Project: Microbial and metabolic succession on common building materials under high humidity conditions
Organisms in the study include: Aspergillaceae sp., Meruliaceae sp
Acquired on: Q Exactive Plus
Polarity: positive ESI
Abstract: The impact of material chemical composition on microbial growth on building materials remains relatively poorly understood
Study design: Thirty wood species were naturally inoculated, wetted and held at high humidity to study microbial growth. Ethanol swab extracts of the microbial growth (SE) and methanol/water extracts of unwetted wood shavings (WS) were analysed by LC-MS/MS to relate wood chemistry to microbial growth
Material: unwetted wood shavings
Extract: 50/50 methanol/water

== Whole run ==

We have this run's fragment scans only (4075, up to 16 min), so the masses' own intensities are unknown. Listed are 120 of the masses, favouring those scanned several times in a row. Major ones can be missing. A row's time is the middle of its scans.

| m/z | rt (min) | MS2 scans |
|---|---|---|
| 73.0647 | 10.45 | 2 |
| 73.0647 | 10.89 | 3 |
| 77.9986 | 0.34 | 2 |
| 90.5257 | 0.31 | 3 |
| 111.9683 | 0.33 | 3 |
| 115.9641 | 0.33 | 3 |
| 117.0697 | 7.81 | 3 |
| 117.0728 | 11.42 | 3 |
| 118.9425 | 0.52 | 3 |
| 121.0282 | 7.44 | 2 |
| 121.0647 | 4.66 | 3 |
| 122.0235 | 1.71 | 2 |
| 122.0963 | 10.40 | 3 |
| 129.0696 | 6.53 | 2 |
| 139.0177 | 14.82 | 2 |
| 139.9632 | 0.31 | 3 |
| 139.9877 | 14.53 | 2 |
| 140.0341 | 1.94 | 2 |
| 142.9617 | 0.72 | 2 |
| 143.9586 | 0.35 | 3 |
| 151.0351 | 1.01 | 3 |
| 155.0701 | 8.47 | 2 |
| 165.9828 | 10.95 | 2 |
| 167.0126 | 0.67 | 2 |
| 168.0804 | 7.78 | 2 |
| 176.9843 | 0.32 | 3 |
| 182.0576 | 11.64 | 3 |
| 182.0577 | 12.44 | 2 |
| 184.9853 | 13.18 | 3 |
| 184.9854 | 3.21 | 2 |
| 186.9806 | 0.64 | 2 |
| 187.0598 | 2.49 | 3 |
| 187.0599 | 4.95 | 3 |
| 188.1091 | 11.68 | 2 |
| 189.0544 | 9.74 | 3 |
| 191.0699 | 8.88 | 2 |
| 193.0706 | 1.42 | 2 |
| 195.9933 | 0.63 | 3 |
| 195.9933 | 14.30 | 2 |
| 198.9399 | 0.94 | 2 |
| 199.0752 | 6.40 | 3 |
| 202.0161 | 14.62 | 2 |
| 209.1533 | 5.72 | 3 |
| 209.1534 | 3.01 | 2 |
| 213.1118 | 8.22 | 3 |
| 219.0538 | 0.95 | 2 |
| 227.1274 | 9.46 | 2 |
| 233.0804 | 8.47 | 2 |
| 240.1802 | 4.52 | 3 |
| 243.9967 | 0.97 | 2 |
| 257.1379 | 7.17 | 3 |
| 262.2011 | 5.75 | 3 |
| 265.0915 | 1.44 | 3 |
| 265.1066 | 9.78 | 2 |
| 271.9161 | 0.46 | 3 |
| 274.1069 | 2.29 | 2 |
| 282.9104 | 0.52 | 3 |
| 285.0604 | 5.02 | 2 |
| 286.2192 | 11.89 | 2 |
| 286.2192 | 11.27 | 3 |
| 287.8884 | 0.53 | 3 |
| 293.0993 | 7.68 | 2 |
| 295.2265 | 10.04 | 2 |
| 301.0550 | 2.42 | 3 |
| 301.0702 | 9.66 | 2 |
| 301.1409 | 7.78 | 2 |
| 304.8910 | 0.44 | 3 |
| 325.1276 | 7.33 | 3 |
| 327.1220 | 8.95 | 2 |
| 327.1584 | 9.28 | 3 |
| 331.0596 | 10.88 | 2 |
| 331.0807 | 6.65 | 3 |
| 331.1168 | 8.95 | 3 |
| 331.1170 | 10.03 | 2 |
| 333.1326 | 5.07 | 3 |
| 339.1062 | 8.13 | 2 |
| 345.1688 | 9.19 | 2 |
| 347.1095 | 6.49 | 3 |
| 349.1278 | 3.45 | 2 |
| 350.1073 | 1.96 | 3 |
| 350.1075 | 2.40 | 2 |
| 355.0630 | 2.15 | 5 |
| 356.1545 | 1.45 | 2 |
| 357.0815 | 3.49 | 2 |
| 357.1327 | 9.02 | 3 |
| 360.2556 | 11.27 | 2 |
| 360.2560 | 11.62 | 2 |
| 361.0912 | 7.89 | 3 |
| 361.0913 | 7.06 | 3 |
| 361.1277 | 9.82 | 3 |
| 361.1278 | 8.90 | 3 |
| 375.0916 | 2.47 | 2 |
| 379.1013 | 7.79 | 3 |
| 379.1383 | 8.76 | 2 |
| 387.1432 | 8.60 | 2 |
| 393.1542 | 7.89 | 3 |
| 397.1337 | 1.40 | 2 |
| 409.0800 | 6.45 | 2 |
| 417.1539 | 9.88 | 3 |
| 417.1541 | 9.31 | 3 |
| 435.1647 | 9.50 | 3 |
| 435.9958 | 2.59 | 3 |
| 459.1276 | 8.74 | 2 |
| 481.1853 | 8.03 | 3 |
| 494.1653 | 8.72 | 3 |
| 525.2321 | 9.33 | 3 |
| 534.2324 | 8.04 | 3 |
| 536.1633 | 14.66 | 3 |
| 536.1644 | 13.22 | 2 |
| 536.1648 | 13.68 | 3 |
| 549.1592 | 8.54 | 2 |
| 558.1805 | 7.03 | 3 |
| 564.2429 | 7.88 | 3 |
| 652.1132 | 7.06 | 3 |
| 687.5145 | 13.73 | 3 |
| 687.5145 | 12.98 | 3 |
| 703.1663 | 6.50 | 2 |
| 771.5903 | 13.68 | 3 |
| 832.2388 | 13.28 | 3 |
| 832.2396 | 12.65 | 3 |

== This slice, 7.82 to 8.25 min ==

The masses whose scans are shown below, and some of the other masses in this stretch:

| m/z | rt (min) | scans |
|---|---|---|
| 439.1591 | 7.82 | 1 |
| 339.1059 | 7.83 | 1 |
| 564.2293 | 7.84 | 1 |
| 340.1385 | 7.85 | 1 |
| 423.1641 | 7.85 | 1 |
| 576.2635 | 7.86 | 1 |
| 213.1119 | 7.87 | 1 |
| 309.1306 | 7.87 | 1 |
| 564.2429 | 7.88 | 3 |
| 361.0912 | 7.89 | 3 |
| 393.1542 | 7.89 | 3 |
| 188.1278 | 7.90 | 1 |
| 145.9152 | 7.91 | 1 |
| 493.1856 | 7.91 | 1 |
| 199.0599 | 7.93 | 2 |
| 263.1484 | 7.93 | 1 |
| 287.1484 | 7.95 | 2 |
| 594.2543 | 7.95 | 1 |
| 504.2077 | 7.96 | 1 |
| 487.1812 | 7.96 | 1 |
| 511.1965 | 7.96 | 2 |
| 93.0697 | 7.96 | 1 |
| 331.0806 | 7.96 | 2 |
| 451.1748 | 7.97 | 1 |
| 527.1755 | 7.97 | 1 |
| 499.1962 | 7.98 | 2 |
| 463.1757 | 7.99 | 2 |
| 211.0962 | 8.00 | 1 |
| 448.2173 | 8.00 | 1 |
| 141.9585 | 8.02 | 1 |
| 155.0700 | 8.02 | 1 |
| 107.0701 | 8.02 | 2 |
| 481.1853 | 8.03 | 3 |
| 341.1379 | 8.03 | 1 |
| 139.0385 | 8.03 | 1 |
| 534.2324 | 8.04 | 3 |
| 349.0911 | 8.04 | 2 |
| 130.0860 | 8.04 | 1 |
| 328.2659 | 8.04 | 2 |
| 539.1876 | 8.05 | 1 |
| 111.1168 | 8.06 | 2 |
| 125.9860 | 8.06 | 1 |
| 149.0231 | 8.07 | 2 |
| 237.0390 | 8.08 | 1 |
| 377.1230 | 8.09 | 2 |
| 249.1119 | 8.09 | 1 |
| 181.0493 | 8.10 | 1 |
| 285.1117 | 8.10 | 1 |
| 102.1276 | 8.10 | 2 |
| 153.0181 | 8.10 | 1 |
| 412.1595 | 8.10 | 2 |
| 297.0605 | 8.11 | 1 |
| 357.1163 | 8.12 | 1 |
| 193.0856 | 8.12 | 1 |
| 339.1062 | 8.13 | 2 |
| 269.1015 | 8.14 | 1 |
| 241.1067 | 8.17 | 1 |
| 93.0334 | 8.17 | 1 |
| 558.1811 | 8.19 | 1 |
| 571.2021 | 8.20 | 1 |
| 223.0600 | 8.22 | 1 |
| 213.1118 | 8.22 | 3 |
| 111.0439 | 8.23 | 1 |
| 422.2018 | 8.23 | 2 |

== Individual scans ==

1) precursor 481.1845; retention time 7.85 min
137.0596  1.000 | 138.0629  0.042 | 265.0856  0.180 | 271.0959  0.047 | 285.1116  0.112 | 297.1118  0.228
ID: Tentative composition C27H29O8+.
Peaks:
- 137.0596 = C8H9O2+
- 265.0856 = C17H13O3+
- 271.0959 = C16H15O4+
- 285.1116 = C17H17O4+
- 297.1118 = C18H17O4+

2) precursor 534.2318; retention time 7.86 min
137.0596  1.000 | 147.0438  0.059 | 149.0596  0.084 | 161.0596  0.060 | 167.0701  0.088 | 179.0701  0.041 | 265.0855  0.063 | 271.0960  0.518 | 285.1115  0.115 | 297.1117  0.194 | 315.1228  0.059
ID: C27H36NO10+; most likely C27H32O10 as [M+NH4]+. No structure assigned. Likely class: Dibenzylbutane lignans.
Structure candidates for C27H32O10 [M+NH4]+, most likely first:
- 0.44 COc1cc(C(O)C(CO)Oc2ccc(C(O)C(CO)c3ccc(O)c(OC)c3)cc2OC)ccc1O
- 0.06 COc1cc(C(O)C(CO)Oc2ccc(C(O)C(CO)Oc3ccccc3OC)cc2OC)ccc1O
- 0.50 not listed
Peaks:
- 137.0596 = C8H9O2+
- 147.0438 = C9H7O2+
- 149.0596 = C9H9O2+
- 161.0596 = C10H9O2+
- 167.0701 = C9H11O3+
- 179.0701 = C10H11O3+
- 265.0855 = C17H13O3+
- 271.0960 = C16H15O4+
- 285.1115 = C17H17O4+
- 297.1117 = C18H17O4+
- 315.1228 = C18H19O5+

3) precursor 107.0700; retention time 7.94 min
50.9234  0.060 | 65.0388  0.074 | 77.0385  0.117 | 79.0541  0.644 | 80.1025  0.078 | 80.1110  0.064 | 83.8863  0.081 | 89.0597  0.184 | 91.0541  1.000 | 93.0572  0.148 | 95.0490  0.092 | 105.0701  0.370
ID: Composition C4H11O3+; not identified further. Much of the strong signal is not assigned to this ion.

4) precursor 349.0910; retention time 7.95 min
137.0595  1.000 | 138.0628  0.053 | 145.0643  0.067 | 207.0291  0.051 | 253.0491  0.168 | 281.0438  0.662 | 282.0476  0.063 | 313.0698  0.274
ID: C17H17O8+; most likely C17H16O8 as [M+H]+. No structure assigned.
Peaks:
- 137.0595 = C8H9O2+
- 145.0643 = C10H9O+
- 207.0291 = C10H7O5+
- 253.0491 = C15H9O4+
- 281.0438 = C16H9O5+
- 313.0698 = C17H13O6+

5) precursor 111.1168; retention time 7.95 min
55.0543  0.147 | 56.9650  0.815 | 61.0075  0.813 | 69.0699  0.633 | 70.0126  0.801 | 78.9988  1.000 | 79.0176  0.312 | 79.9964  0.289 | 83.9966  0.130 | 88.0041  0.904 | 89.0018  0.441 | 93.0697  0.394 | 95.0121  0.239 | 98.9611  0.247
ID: Tentative composition C8H15+. Possibly formed in the source. Much of the strong signal is not assigned to this ion.

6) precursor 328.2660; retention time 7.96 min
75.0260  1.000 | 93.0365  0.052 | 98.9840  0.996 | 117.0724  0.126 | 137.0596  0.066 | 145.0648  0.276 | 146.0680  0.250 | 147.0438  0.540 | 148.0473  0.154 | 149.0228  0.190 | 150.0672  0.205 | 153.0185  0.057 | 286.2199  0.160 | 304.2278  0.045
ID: Losses from the precursor: C3H6 to 286.2199.

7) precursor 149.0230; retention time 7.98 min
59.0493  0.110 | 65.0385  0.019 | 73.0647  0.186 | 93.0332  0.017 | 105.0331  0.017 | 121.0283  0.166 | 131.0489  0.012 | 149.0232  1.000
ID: Composition C8H5O3+; not identified further. Possibly formed in the source.

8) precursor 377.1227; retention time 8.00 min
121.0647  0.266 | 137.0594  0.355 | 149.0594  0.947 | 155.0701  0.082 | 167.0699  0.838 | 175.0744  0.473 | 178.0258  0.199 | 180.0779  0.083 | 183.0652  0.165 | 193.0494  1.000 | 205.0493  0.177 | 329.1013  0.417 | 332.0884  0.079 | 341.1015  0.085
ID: C19H21O8+; most likely C19H20O8 as [M+H]+. No structure assigned.
Peaks:
- 121.0647 = C8H9O+
- 137.0594 = C8H9O2+
- 149.0594 = C9H9O2+
- 155.0701 = C8H11O3+
- 167.0699 = C9H11O3+
- 175.0744 = C11H11O2+
- 178.0258 = C9H6O4+•
- 183.0652 = C9H11O4+
- 193.0494 = C10H9O4+
- 205.0493 = C11H9O4+
- 329.1013 = C18H17O6+
- 341.1015 = C19H17O6+

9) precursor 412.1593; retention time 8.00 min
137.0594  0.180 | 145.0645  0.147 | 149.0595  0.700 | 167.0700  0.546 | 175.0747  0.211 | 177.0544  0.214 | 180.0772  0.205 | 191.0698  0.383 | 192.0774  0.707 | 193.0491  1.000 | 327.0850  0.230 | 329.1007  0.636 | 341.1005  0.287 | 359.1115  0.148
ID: C19H26NO9+; most likely C19H22O9 as [M+NH4]+. No structure assigned.
Structure candidates for C19H22O9 [M+NH4]+, most likely first:
- 0.14 COc1cc(C(=O)O)ccc1OC(CO)C(O)c1cc(OC)c(O)c(OC)c1 (in silico)
- 0.86 not listed
Peaks:
- 137.0594 = C8H9O2+
- 145.0645 = C10H9O+
- 149.0595 = C9H9O2+
- 167.0700 = C9H11O3+
- 175.0747 = C11H11O2+
- 177.0544 = C10H9O3+
- 180.0772 = C10H12O3+•
- 191.0698 = C11H11O3+
- 192.0774 = C11H12O3+•
- 193.0491 = C10H9O4+
- 327.0850 = C18H15O6+
- 329.1007 = C18H17O6+
- 341.1005 = C19H17O6+
- 359.1115 = C19H19O7+

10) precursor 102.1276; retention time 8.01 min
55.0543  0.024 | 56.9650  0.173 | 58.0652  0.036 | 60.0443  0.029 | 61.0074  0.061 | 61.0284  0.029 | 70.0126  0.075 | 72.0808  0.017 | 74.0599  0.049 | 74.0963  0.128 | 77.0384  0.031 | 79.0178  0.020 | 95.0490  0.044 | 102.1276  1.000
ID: Composition C6H16N+; not identified further.

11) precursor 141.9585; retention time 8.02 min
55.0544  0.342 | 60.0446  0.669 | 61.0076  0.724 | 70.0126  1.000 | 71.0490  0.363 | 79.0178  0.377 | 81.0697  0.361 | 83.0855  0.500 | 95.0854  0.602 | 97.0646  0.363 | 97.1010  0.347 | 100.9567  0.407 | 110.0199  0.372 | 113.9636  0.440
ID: Reads as iron adduct ion (FeC3H4NO2+). A better scan would help confirm this.

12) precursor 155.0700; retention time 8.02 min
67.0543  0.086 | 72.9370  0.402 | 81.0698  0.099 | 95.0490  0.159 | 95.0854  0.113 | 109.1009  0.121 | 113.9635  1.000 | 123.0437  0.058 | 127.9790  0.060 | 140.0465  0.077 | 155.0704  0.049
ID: C8H11O3+; most likely C8H10O3 as [M+H]+. No structure assigned. Much of the strong signal is not assigned to this ion.

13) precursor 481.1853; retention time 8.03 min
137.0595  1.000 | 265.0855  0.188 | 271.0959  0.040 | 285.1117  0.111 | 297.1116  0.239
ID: Appears at about the same time as scan 2, and together they fit one molecule, C27H32O10, as [M+NH4]+ there and [M+H-2H2O]+ here. So this ion is probably C27H29O8+.
Peaks:
- 137.0595 = C8H9O2+
- 265.0855 = C17H13O3+
- 271.0959 = C16H15O4+
- 285.1117 = C17H17O4+
- 297.1116 = C18H17O4+

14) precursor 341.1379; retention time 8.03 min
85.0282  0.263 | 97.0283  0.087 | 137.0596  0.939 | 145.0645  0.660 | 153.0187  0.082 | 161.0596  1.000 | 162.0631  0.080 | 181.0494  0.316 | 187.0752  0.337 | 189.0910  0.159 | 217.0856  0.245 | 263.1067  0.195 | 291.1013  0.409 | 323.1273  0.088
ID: Composition C20H21O5+; not identified further.
Peaks:
- 85.0282 = C4H5O2+
- 97.0283 = C5H5O2+
- 137.0596 = C8H9O2+
- 145.0645 = C10H9O+
- 153.0187 = C7H5O4+
- 161.0596 = C10H9O2+
- 181.0494 = C9H9O4+
- 187.0752 = C12H11O2+
- 189.0910 = C12H13O2+
- 217.0856 = C13H13O3+
- 263.1067 = C18H15O2+
- 291.1013 = C19H15O3+
- 323.1273 = C20H19O4+

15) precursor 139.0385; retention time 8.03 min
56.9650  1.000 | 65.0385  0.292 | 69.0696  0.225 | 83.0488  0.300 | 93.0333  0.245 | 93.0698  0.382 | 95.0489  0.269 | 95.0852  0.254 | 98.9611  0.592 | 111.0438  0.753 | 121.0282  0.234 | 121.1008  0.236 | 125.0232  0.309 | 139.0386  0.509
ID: Composition C7H7O3+; not identified further.

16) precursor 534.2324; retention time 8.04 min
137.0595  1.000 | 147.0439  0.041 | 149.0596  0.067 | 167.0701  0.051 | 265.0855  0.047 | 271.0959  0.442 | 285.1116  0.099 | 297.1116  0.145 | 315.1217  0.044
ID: C27H36NO10+; most likely C27H32O10 as [M+NH4]+. No structure assigned. Likely class: Dibenzylbutane lignans.
Structure candidates for C27H32O10 [M+NH4]+, most likely first:
- 0.44 COc1cc(C(O)C(CO)Oc2ccc(C(O)C(CO)c3ccc(O)c(OC)c3)cc2OC)ccc1O
- 0.06 COc1cc(C(O)C(CO)Oc2ccc(C(O)C(CO)Oc3ccccc3OC)cc2OC)ccc1O
- 0.50 not listed
Peaks:
- 137.0595 = C8H9O2+
- 147.0439 = C9H7O2+
- 149.0596 = C9H9O2+
- 167.0701 = C9H11O3+
- 265.0855 = C17H13O3+
- 271.0959 = C16H15O4+
- 285.1116 = C17H17O4+
- 297.1116 = C18H17O4+
- 315.1217 = C18H19O5+

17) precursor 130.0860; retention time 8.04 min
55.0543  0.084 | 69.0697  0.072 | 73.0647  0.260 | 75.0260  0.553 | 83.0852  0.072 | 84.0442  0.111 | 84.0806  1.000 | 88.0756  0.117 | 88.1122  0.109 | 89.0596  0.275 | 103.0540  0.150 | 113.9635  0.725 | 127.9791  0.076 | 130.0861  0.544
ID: C6H12NO2+; most likely C6H11NO2 as [M+H]+. No structure assigned.
Structure candidates for C6H11NO2 [M+H]+, most likely first:
- 0.11 Pipecolic acid, O=C(O)C1CCCCN1
- 0.04 cycloleucine, NC1(C(=O)O)CCCC1
- 0.85 not listed
Peaks:
- 55.0543 = C4H7+
- 69.0697 = C5H9+
- 73.0647 = C4H9O+
- 84.0442 = C4H6NO+
- 84.0806 = C5H10N+
- 88.0756 = C4H10NO+
- 89.0596 = C4H9O2+
- 130.0861 = C6H12NO2+ (precursor)

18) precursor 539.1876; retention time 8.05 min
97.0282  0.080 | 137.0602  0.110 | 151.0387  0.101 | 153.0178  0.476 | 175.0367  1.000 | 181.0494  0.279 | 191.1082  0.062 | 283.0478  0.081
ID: Comes out with scan 2, and together they fit one molecule, C27H32O10, as [M+NH4]+ there and [M+Na]+ here. Tentatively COc1cc(C(O)C(CO)Oc2ccc(C(O)C(CO)c3ccc(O)c(OC)c3)cc2OC)ccc1O or a related isomer (C27H32O10, [M+Na]+). Likely class: Dibenzylbutane lignans. This ion alone may not settle the call.
Peaks:
- 97.0282 = C5H5O2+
- 137.0602 = C8H9O2+
- 151.0387 = C8H7O3+
- 153.0178 = C7H5O4+
- 175.0367 = C8H8NaO3+
- 181.0494 = C9H9O4+

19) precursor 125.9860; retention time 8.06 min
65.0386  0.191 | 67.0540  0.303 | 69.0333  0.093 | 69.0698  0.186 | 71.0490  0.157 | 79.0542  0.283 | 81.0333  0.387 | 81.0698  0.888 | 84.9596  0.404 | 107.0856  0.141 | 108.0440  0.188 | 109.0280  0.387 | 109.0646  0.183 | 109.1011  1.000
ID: No annotation.

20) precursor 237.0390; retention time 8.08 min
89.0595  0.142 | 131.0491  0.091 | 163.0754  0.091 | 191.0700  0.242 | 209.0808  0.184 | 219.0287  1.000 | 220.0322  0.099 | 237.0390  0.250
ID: Tentative composition C11H9O6+.
Structure candidates for C11H8O6 [M+H]+, most likely first:
- 0.04 Penicipyran C, Cc1c(O)cc2cc(C(=O)O)oc(=O)c2c1O
- 0.04 7-hydroxy-6-methoxy-2-oxochromene-3-carboxylic acid, COc1cc2cc(C(=O)O)c(=O)oc2cc1O
- 0.04 7-hydroxy-3-methoxy-2-oxo-2h-chromene-6-carboxylic acid, COc1cc2cc(C(=O)O)c(O)cc2oc1=O
- 0.88 not listed
Peaks:
- 131.0491 = C9H7O+
- 219.0287 = C11H7O5+
- 237.0390 = C11H9O6+ (precursor)

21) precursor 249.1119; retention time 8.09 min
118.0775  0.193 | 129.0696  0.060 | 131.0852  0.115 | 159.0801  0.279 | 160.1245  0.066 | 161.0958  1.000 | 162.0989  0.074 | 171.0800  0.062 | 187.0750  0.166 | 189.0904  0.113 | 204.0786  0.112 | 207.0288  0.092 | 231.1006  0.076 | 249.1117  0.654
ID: Composition C14H17O4+; not identified further.
Peaks:
- 118.0775 = C9H10+•
- 129.0696 = C10H9+
- 131.0852 = C10H11+
- 159.0801 = C11H11O+
- 161.0958 = C11H13O+
- 171.0800 = C12H11O+
- 187.0750 = C12H11O2+
- 189.0904 = C12H13O2+
- 204.0786 = C12H12O3+•
- 231.1006 = C14H15O3+
- 249.1117 = C14H17O4+ (precursor)

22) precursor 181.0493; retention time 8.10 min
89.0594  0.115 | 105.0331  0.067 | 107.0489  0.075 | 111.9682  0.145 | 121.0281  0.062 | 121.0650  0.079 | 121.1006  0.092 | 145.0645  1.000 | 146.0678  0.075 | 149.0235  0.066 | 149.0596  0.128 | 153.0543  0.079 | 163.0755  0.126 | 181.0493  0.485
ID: Tentative composition C9H9O4+. Possibly formed in the source. Much of the strong signal is not assigned to this ion.

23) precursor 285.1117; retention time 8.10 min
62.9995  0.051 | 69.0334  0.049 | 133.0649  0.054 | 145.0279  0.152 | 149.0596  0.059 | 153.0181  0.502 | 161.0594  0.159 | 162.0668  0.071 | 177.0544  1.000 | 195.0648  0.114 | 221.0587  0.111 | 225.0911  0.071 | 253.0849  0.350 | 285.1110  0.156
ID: Composition C17H17O4+; not identified further.
Peaks:
- 69.0334 = C4H5O+
- 133.0649 = C9H9O+
- 145.0279 = C9H5O2+
- 149.0596 = C9H9O2+
- 153.0181 = C7H5O4+
- 161.0594 = C10H9O2+
- 177.0544 = C10H9O3+
- 195.0648 = C10H11O4+
- 221.0587 = C15H9O2+
- 225.0911 = C15H13O2+
- 253.0849 = C16H13O3+
- 285.1110 = C17H17O4+ (precursor)

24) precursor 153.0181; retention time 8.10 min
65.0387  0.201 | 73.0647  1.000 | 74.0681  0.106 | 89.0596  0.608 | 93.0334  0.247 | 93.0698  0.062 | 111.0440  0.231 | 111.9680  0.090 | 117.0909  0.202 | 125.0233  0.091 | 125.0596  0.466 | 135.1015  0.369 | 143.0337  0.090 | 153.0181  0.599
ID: Tentative composition C7H5O4+. Much of the strong signal is not assigned to this ion.

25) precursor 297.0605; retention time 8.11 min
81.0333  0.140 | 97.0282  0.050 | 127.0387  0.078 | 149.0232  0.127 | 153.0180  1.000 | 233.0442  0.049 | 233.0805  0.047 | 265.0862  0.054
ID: Tentative composition C13H13O8+.
Peaks:
- 81.0333 = C5H5O+
- 97.0282 = C5H5O2+
- 127.0387 = C6H7O3+
- 149.0232 = C8H5O3+
- 153.0180 = C7H5O4+
- 233.0442 = C12H9O5+

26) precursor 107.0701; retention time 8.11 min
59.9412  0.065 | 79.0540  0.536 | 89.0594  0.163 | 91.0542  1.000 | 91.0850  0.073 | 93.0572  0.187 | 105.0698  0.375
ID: Composition C4H11O3+; not identified further. Much of the strong signal is not assigned to this ion.

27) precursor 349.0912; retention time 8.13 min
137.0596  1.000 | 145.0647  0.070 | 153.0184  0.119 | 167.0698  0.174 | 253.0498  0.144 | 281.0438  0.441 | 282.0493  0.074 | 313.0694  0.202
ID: C17H17O8+; most likely C17H16O8 as [M+H]+. No structure assigned.
Peaks:
- 137.0596 = C8H9O2+
- 145.0647 = C10H9O+
- 153.0184 = C7H5O4+
- 167.0698 = C9H11O3+
- 253.0498 = C15H9O4+
- 281.0438 = C16H9O5+
- 313.0694 = C17H13O6+

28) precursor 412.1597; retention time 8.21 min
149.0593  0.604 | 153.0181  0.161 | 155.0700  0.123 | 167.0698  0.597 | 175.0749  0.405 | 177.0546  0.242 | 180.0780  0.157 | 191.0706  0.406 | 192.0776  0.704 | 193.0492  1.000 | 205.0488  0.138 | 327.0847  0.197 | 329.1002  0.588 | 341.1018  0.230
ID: C19H26NO9+; most likely C19H22O9 as [M+NH4]+. No structure assigned.
Structure candidates for C19H22O9 [M+NH4]+, most likely first:
- 0.14 COc1cc(C(=O)O)ccc1OC(CO)C(O)c1cc(OC)c(O)c(OC)c1 (in silico)
- 0.86 not listed
Peaks:
- 149.0593 = C9H9O2+
- 153.0181 = C7H5O4+
- 155.0700 = C8H11O3+
- 167.0698 = C9H11O3+
- 175.0749 = C11H11O2+
- 177.0546 = C10H9O3+
- 180.0780 = C10H12O3+•
- 191.0706 = C11H11O3+
- 192.0776 = C11H12O3+•
- 193.0492 = C10H9O4+
- 205.0488 = C11H9O4+
- 341.1018 = C19H17O6+

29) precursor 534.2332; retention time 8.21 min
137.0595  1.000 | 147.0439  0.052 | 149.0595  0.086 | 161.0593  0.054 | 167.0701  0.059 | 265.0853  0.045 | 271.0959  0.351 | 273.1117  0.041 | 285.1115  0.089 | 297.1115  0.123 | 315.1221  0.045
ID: Appears at about the same time as scan 18, and together they fit one molecule, C27H32O10, as [M+Na]+ there and [M+NH4]+ here. So this ion is probably C27H36NO10+.
Structure candidates for C27H32O10 [M+NH4]+, most likely first:
- 0.44 COc1cc(C(O)C(CO)Oc2ccc(C(O)C(CO)c3ccc(O)c(OC)c3)cc2OC)ccc1O
- 0.06 COc1cc(C(O)C(CO)Oc2ccc(C(O)C(CO)Oc3ccccc3OC)cc2OC)ccc1O
- 0.50 not listed
Peaks:
- 137.0595 = C8H9O2+
- 147.0439 = C9H7O2+
- 149.0595 = C9H9O2+
- 161.0593 = C10H9O2+
- 167.0701 = C9H11O3+
- 265.0853 = C17H13O3+
- 271.0959 = C16H15O4+
- 273.1117 = C16H17O4+
- 285.1115 = C17H17O4+
- 297.1115 = C18H17O4+
- 315.1221 = C18H19O5+

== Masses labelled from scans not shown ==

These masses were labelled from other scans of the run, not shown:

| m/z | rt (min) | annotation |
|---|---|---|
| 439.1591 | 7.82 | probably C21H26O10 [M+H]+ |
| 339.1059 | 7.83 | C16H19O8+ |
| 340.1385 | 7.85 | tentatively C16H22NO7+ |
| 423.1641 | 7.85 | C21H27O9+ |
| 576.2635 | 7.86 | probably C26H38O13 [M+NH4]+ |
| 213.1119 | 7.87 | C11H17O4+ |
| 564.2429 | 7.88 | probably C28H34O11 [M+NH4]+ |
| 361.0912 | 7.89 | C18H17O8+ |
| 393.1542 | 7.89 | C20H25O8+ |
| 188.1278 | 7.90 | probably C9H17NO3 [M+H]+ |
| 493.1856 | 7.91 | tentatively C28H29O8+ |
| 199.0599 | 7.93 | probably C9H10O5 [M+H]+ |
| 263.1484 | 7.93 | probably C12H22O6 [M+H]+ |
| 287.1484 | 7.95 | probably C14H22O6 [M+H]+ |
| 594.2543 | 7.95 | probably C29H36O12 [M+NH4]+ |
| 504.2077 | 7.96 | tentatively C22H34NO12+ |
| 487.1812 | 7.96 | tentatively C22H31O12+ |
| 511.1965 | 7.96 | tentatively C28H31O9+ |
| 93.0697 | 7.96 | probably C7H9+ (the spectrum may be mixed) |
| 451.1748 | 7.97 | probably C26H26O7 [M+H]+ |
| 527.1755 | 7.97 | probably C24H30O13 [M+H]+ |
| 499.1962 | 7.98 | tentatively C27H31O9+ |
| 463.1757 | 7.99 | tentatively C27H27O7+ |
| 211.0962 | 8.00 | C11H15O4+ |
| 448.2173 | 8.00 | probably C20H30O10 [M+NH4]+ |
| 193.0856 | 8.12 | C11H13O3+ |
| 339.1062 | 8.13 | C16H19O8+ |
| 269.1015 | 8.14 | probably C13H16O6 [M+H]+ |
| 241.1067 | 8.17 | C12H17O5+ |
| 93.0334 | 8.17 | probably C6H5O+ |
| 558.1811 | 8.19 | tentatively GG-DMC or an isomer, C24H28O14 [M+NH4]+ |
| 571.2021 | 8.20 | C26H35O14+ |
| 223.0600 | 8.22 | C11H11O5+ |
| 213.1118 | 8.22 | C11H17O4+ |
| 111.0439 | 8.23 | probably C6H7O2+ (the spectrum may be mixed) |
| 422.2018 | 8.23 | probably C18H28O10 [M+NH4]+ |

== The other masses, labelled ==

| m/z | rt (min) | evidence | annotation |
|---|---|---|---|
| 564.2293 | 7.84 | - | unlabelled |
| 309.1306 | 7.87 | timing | probably [M+Na]+ of the molecule that gives 287.1484 (C14H22O6) |
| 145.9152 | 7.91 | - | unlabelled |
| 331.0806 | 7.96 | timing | probably [M+H-H2O]+ of the molecule that gives 349.0911 (C17H16O8) |
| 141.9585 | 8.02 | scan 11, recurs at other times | probably an iron adduct ion (perhaps background, or a peak's tail) |
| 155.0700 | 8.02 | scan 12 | probably C8H10O3 [M+H]+ (the spectrum may be mixed) |
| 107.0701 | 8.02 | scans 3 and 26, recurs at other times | probably C4H11O3+ (the spectrum may be mixed) (perhaps background, or a peak's tail) |
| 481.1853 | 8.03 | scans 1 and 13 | tentatively C27H29O8+ |
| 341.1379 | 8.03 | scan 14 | C20H21O5+ |
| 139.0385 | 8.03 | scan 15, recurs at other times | probably C7H7O3+ (perhaps background, or a peak's tail) |
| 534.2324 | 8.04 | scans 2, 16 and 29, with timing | probably [M+NH4]+ of the molecule that gives 539.1876 (C27H32O10) |
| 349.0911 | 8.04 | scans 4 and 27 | probably C17H16O8 [M+H]+ |
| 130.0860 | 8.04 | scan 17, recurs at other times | probably C6H11NO2 [M+H]+ (perhaps background, or a peak's tail) |
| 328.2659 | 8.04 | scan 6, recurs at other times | unlabelled (perhaps background, or a peak's tail) |
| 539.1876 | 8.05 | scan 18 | tentatively COc1cc(C(O)C(CO)Oc2ccc(C(O)C(CO)c3ccc(O)c(OC)c3)cc2OC)ccc1O or an isomer, C27H32O10 [M+Na]+ |
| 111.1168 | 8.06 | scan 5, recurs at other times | tentatively C8H15+ (the spectrum may be mixed) (perhaps background, or a peak's tail) |
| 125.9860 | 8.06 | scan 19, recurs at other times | unlabelled (perhaps background, or a peak's tail) |
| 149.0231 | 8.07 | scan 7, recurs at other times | probably C8H5O3+ (perhaps background, or a peak's tail) |
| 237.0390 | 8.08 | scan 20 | tentatively C11H9O6+ |
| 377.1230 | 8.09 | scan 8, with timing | probably [M+H-H2O]+ of the molecule that gives 412.1595 (C19H22O9) |
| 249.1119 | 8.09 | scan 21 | C14H17O4+ |
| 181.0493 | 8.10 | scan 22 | tentatively C9H9O4+ (the spectrum may be mixed) |
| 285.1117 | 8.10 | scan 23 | C17H17O4+ |
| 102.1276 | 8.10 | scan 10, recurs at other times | probably C6H16N+ (perhaps background, or a peak's tail) |
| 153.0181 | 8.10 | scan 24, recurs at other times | tentatively C7H5O4+ (the spectrum may be mixed) (perhaps background, or a peak's tail) |
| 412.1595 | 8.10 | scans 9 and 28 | probably C19H22O9 [M+NH4]+ |
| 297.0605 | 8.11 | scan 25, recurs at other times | tentatively C13H13O8+ (perhaps background, or a peak's tail) |
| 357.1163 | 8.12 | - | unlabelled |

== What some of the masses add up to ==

- At 7.95 min, 2 masses probably come from one molecule, C14H22O6: 287.1484 [M+H]+ and 309.1306 [M+Na]+.
- At 8.04 min, 2 masses probably come from one molecule, C17H16O8: 349.0911 [M+H]+ and 331.0806 [M+H-H2O]+.
- At 8.05 min, 2 masses probably come from one molecule, tentatively COc1cc(C(O)C(CO)Oc2ccc(C(O)C(CO)c3ccc(O)c(OC)c3)cc2OC)ccc1O or an isomer (C27H32O10): 539.1876 [M+Na]+ and 534.2324 [M+NH4]+.
- At 8.10 min, 2 masses probably come from one molecule, C19H22O9: 412.1595 [M+NH4]+ and 377.1230 [M+H-H2O]+.